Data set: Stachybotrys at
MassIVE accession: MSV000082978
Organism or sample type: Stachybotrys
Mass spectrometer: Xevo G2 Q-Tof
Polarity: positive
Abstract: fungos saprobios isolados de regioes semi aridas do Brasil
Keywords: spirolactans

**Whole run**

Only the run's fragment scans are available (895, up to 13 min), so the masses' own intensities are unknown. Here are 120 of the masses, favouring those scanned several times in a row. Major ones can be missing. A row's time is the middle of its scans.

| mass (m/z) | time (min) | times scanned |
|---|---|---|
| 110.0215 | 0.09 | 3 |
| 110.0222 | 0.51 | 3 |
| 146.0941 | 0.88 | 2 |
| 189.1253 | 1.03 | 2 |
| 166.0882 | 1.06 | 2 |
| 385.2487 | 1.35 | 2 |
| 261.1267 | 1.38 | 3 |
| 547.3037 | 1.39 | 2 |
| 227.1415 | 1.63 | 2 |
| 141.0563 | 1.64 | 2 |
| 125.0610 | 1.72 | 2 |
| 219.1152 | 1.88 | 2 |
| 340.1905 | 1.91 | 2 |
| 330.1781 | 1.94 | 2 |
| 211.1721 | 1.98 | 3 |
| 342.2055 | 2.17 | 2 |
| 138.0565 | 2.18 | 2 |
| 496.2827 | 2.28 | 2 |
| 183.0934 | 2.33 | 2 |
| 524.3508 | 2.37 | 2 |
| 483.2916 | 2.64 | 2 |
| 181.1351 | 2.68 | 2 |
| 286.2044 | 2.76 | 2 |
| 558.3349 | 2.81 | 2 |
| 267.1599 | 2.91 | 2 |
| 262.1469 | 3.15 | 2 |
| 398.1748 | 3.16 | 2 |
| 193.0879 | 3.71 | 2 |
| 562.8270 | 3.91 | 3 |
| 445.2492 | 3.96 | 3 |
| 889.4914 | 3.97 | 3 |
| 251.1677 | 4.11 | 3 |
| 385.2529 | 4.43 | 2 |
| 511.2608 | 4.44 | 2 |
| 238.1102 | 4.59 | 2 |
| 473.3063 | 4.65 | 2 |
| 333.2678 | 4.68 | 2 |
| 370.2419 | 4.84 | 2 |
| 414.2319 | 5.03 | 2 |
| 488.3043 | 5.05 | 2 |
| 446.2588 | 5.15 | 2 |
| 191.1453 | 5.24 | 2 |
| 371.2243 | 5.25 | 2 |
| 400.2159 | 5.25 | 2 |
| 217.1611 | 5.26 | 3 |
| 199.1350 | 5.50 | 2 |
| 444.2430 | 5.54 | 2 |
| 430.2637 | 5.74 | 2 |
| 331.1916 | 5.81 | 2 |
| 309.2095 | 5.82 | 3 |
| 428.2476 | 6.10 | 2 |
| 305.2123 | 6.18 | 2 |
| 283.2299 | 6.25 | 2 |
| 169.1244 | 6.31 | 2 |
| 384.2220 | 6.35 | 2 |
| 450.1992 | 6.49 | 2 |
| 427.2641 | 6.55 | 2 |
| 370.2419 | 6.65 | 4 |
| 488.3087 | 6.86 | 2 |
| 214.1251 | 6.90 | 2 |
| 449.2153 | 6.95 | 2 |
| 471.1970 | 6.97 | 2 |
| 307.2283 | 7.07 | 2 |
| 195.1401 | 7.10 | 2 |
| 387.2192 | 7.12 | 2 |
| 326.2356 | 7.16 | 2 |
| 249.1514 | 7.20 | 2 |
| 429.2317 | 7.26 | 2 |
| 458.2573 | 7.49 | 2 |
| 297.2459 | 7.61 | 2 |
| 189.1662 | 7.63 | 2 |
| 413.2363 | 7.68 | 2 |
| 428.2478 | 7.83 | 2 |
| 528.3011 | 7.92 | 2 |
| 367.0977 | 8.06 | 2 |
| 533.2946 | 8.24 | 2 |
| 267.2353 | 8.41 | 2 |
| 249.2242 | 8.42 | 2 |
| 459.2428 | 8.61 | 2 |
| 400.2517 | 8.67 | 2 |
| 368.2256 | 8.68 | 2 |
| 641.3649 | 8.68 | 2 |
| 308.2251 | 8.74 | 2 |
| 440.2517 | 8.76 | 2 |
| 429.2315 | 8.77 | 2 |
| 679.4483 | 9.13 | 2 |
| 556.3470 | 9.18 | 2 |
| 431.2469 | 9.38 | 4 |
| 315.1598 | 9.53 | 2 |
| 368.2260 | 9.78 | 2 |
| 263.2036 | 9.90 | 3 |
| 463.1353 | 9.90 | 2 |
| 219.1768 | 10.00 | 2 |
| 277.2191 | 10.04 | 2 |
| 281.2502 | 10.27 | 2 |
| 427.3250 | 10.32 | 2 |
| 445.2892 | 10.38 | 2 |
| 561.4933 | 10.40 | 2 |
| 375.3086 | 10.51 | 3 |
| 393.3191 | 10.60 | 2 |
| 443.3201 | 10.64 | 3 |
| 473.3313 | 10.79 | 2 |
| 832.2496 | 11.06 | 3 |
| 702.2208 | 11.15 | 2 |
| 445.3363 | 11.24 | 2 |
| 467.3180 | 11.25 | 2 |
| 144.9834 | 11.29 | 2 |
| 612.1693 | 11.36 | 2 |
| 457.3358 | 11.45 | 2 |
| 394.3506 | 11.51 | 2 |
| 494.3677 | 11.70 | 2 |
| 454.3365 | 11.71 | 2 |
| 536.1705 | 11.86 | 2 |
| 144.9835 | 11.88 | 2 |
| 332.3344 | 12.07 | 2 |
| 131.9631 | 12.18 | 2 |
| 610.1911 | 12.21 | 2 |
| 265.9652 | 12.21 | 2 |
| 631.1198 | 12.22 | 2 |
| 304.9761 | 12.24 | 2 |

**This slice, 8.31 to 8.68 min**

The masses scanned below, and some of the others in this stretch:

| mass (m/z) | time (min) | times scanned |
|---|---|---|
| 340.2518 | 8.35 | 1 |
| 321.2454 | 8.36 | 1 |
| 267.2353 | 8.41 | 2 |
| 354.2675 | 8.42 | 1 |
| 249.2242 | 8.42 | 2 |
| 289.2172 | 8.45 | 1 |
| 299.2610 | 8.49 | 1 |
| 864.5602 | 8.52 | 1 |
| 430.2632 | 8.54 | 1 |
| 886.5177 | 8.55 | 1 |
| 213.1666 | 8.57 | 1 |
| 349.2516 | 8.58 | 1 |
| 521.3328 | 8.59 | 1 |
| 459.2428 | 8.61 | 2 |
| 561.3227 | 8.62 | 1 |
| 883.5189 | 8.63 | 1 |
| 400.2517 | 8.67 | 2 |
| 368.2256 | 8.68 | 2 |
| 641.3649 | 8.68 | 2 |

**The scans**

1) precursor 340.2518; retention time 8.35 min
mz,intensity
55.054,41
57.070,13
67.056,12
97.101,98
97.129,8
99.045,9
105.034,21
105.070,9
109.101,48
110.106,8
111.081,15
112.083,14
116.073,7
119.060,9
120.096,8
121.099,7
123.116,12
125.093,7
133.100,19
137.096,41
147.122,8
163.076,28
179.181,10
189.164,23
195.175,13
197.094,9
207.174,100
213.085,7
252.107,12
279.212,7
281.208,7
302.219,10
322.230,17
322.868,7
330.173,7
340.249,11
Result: Ion formula probably C19H34NO4+.
Peak formulas, by exact mass:
340.249 precursor
207.174 C14H23O+
189.164 C14H21+
163.076 C10H11O2+
137.096 C9H13O+
123.116 C9H15+
111.081 C7H11O+
109.101 C8H13+
105.070 C8H9+
105.034 C7H5O+
99.045 C5H7O2+
97.101 C7H13+
57.070 C4H9+
55.054 C4H7+

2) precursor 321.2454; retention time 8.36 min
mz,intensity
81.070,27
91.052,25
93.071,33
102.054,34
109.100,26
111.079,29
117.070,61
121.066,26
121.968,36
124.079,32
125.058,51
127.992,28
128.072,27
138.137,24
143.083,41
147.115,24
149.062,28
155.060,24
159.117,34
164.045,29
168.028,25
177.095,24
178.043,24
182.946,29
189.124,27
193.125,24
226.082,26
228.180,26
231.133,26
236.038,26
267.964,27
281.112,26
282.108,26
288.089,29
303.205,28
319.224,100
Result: C20H33O3+; most likely C20H32O3 as [M+H]+. No structure assigned.

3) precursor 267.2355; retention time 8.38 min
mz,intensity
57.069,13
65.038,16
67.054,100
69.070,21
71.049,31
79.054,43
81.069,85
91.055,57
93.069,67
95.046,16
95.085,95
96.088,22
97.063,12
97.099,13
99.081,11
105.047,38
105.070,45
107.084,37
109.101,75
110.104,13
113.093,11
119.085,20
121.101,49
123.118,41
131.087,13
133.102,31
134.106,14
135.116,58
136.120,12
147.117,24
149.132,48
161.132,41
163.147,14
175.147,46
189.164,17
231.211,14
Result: Ion formula C17H31O2+; adduct and structure open.
Peak formulas, by exact mass:
231.211 C17H27+
189.164 C14H21+
163.147 C12H19+
149.132 C11H17+
135.116 C10H15+
123.118 C9H15+
121.101 C9H13+
119.085 C9H11+
109.101 C8H13+
105.070 C8H9+
95.085 C7H11+
93.069 C7H9+
91.055 C7H7+
81.069 C6H9+
79.054 C6H7+
71.049 C4H7O+
69.070 C5H9+
67.054 C5H7+
65.038 C5H5+
57.069 C4H9+

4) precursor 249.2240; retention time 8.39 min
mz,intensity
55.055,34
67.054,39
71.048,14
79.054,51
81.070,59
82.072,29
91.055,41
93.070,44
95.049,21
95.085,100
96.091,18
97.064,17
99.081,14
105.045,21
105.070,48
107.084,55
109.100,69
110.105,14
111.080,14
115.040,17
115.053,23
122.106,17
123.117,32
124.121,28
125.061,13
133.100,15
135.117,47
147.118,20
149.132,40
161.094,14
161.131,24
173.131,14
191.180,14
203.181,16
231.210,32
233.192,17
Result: Ion formula C17H29O+; adduct and structure open.
Peak formulas, by exact mass:
231.210 C17H27+
191.180 C14H23+
149.132 C11H17+
135.117 C10H15+
133.100 C10H13+
123.117 C9H15+
111.080 C7H11O+
109.100 C8H13+
107.084 C8H11+
105.070 C8H9+
99.081 C6H11O+
97.064 C6H9O+
95.085 C7H11+
95.049 C6H7O+
93.070 C7H9+
91.055 C7H7+
81.070 C6H9+
79.054 C6H7+
71.048 C4H7O+
67.054 C5H7+
55.055 C4H7+

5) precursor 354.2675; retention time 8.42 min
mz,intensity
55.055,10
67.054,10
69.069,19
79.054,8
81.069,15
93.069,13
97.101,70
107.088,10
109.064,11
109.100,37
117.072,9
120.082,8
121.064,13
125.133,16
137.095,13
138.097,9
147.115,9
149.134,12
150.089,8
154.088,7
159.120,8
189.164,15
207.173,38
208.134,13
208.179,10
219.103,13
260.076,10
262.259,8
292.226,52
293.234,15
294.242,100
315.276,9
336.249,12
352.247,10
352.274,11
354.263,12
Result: C20H36NO4+; most likely C20H35NO4 as [M+H]+. No structure assigned.
Peak formulas, by exact mass:
354.263 precursor
294.242 C18H32NO2+
293.234 C18H31NO2+•
292.226 C18H30NO2+
207.173 C14H23O+
189.164 C14H21+
137.095 C9H13O+
125.133 C9H17+
121.064 C8H9O+
109.100 C8H13+
109.064 C7H9O+
97.101 C7H13+
93.069 C7H9+
81.069 C6H9+
79.054 C6H7+
69.069 C5H9+
67.054 C5H7+
55.055 C4H7+

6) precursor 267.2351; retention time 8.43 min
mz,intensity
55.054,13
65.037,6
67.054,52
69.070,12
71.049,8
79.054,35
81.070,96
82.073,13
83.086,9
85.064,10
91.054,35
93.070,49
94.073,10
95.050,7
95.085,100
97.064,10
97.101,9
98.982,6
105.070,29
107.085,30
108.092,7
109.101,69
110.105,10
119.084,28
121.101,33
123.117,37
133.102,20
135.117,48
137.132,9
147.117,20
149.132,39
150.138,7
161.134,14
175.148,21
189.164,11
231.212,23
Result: Ion formula C17H31O2+; adduct and structure open.
Peak formulas, by exact mass:
189.164 C14H21+
149.132 C11H17+
137.132 C10H17+
135.117 C10H15+
123.117 C9H15+
121.101 C9H13+
119.084 C9H11+
109.101 C8H13+
107.085 C8H11+
105.070 C8H9+
97.101 C7H13+
97.064 C6H9O+
95.085 C7H11+
95.050 C6H7O+
93.070 C7H9+
91.054 C7H7+
85.064 C5H9O+
83.086 C6H11+
81.070 C6H9+
79.054 C6H7+
71.049 C4H7O+
69.070 C5H9+
67.054 C5H7+
65.037 C5H5+
55.054 C4H7+

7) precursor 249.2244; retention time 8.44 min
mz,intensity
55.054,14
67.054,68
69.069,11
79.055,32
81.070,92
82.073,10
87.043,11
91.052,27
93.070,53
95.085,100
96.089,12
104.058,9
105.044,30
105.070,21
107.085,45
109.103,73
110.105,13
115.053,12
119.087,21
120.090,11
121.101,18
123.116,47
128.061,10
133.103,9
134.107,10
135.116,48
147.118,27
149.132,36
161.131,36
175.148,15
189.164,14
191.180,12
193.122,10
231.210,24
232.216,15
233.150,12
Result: Ion formula C17H29O+; adduct and structure open.
Peak formulas, by exact mass:
231.210 C17H27+
191.180 C14H23+
189.164 C14H21+
175.148 C13H19+
161.131 C12H17+
149.132 C11H17+
135.116 C10H15+
123.116 C9H15+
121.101 C9H13+
107.085 C8H11+
105.070 C8H9+
95.085 C7H11+
93.070 C7H9+
81.070 C6H9+
79.055 C6H7+
69.069 C5H9+
67.054 C5H7+
55.054 C4H7+

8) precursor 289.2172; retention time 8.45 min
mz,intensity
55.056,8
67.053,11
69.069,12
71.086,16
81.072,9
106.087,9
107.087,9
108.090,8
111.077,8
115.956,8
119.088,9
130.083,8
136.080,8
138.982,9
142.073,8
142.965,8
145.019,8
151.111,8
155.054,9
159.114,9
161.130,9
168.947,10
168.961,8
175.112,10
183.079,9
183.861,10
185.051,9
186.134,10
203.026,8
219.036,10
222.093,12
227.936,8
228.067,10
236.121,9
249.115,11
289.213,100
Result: Ion formula probably C19H29O2+. A better scan would help confirm this.

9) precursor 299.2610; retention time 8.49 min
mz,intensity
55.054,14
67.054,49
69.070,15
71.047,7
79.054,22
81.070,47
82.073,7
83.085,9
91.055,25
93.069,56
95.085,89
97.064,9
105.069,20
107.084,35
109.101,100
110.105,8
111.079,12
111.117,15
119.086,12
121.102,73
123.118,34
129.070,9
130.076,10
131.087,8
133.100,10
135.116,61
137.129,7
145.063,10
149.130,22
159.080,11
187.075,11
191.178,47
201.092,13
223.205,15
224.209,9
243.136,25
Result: Ion formula C18H35O3+; adduct and structure open.
Peak formulas, by exact mass:
223.205 C15H27O+
135.116 C10H15+
133.100 C10H13+
123.118 C9H15+
121.102 C9H13+
111.117 C8H15+
111.079 C7H11O+
109.101 C8H13+
107.084 C8H11+
105.069 C8H9+
97.064 C6H9O+
95.085 C7H11+
93.069 C7H9+
91.055 C7H7+
83.085 C6H11+
81.070 C6H9+
79.054 C6H7+
69.070 C5H9+
67.054 C5H7+
55.054 C4H7+

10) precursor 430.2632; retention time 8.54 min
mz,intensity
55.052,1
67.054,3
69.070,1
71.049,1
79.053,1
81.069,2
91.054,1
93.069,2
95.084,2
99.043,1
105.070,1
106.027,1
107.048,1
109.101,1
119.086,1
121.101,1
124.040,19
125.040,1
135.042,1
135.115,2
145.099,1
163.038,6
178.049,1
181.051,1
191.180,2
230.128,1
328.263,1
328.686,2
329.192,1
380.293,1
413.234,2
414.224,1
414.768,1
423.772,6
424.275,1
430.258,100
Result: Ion formula probably C25H36NO5+.
Peak formulas, by exact mass:
430.258 precursor
414.224 C24H32NO5+
413.234 C25H33O5+
328.263 C22H34NO+
191.180 C14H23+
178.049 C9H8NO3+
163.038 C9H7O3+
124.040 C6H6NO2+
121.101 C9H13+
119.086 C9H11+
109.101 C8H13+
107.048 C7H7O+
106.027 C6H4NO+
105.070 C8H9+
99.043 C5H7O2+
95.084 C7H11+
93.069 C7H9+
91.054 C7H7+
81.069 C6H9+
71.049 C4H7O+
69.070 C5H9+
67.054 C5H7+

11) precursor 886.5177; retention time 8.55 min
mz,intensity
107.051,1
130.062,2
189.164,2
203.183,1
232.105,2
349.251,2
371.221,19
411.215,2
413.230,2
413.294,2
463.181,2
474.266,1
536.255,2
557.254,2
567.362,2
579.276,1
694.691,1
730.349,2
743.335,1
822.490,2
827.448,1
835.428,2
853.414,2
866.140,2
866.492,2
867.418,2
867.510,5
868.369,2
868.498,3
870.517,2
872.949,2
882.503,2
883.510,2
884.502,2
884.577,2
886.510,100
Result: Losses from the precursor: H2O to 868.498, CH2O2 + H2O to 822.490.

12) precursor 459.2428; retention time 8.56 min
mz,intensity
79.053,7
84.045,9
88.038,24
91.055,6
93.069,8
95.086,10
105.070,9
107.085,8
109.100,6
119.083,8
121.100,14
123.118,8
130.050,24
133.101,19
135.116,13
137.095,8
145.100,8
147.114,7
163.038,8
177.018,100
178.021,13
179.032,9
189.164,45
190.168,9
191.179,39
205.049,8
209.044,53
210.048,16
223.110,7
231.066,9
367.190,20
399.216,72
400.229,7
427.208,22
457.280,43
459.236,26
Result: Ion formula C26H35O7+; adduct and structure open.
Peak formulas, by exact mass:
459.236 precursor
427.208 C25H31O6+
399.216 C24H31O5+
367.190 C23H27O4+
231.066 C13H11O4+
223.110 C16H15O+
209.044 C10H9O5+
205.049 C11H9O4+
191.179 C14H23+
189.164 C14H21+
179.032 C9H7O4+
177.018 C9H5O4+
163.038 C9H7O3+
137.095 C9H13O+
135.116 C10H15+
133.101 C10H13+
123.118 C9H15+
121.100 C9H13+
109.100 C8H13+
107.085 C8H11+
105.070 C8H9+
95.086 C7H11+
93.069 C7H9+
91.055 C7H7+
79.053 C6H7+

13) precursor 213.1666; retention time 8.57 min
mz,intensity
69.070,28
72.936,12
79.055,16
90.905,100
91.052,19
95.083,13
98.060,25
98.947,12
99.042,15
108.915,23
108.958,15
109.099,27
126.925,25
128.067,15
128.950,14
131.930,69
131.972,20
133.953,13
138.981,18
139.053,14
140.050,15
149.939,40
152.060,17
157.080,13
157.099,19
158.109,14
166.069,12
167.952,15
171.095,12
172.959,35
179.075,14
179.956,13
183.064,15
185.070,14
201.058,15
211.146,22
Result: By mass alone: 79.055 C6H7+, 69.070 C5H9+.

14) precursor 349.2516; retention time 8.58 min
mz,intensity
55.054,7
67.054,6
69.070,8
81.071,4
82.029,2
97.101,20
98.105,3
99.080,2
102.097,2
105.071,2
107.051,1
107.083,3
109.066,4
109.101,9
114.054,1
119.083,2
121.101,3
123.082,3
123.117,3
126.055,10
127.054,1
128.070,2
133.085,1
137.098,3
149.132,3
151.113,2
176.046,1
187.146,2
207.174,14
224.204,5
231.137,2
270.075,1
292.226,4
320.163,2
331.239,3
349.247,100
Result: Ion formula probably C20H33N2O3+.
Peak formulas, by exact mass:
349.247 precursor
331.239 C20H31N2O2+
292.226 C18H30NO2+
231.137 C15H19O2+
207.174 C14H23O+
149.132 C11H17+
128.070 C6H10NO2+
127.054 C10H7+
126.055 C6H8NO2+
123.117 C9H15+
121.101 C9H13+
114.054 C5H8NO2+
109.101 C8H13+
109.066 C7H9O+
99.080 C6H11O+
97.101 C7H13+
82.029 C4H4NO+
69.070 C5H9+
67.054 C5H7+
55.054 C4H7+

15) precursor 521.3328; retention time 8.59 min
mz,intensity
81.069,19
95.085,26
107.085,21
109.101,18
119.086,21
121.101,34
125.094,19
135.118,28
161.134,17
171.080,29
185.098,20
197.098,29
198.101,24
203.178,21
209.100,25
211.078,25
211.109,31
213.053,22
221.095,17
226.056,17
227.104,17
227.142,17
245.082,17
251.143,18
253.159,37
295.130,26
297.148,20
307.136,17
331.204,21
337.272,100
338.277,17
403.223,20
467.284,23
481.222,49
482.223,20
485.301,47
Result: By mass alone: 135.118 C10H15+, 121.101 C9H13+, 119.086 C9H11+, 109.101 C8H13+, 107.085 C8H11+, 95.085 C7H11+, 81.069 C6H9+.

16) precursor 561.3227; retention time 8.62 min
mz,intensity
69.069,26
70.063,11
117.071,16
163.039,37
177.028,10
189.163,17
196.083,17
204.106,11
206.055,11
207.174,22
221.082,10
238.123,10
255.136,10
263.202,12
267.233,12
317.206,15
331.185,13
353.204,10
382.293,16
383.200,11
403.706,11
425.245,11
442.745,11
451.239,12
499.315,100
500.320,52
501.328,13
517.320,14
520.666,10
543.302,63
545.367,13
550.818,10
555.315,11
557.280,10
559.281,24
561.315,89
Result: By mass alone: 117.071 C9H9+, 69.069 C5H9+.

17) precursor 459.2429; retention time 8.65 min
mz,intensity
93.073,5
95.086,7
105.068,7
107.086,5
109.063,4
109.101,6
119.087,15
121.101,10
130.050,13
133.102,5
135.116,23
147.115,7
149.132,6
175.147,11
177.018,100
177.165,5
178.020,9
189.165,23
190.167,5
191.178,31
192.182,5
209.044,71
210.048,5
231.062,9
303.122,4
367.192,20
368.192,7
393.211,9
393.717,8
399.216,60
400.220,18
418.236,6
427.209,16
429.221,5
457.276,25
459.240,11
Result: Ion formula C26H35O7+; adduct and structure open.
Peak formulas, by exact mass:
459.240 precursor
427.209 C25H31O6+
399.216 C24H31O5+
367.192 C23H27O4+
303.122 C17H19O5+
209.044 C10H9O5+
191.178 C14H23+
177.018 C9H5O4+
175.147 C13H19+
149.132 C11H17+
135.116 C10H15+
133.102 C10H13+
121.101 C9H13+
109.101 C8H13+
107.086 C8H11+
95.086 C7H11+

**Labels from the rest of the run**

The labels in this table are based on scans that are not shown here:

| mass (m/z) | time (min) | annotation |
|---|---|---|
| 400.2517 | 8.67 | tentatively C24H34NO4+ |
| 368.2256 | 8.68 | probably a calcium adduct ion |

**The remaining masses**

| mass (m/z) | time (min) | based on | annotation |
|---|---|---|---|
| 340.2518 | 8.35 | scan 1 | tentatively C19H34NO4+ |
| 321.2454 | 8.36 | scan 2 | probably C20H32O3 [M+H]+ |
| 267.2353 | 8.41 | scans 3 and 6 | C17H31O2+ |
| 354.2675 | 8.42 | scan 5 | probably C20H35NO4 [M+H]+ |
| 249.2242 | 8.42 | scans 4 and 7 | C17H29O+ |
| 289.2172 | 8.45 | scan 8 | tentatively C19H29O2+ |
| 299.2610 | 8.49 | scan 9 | C18H35O3+ |
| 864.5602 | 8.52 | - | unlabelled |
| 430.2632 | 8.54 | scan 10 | tentatively C25H36NO5+ |
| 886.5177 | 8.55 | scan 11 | unlabelled |
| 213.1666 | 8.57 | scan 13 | unlabelled |
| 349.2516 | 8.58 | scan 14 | tentatively C20H33N2O3+ |
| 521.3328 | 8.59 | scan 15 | unlabelled |
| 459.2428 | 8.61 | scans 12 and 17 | C26H35O7+ |
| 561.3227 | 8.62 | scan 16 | unlabelled |
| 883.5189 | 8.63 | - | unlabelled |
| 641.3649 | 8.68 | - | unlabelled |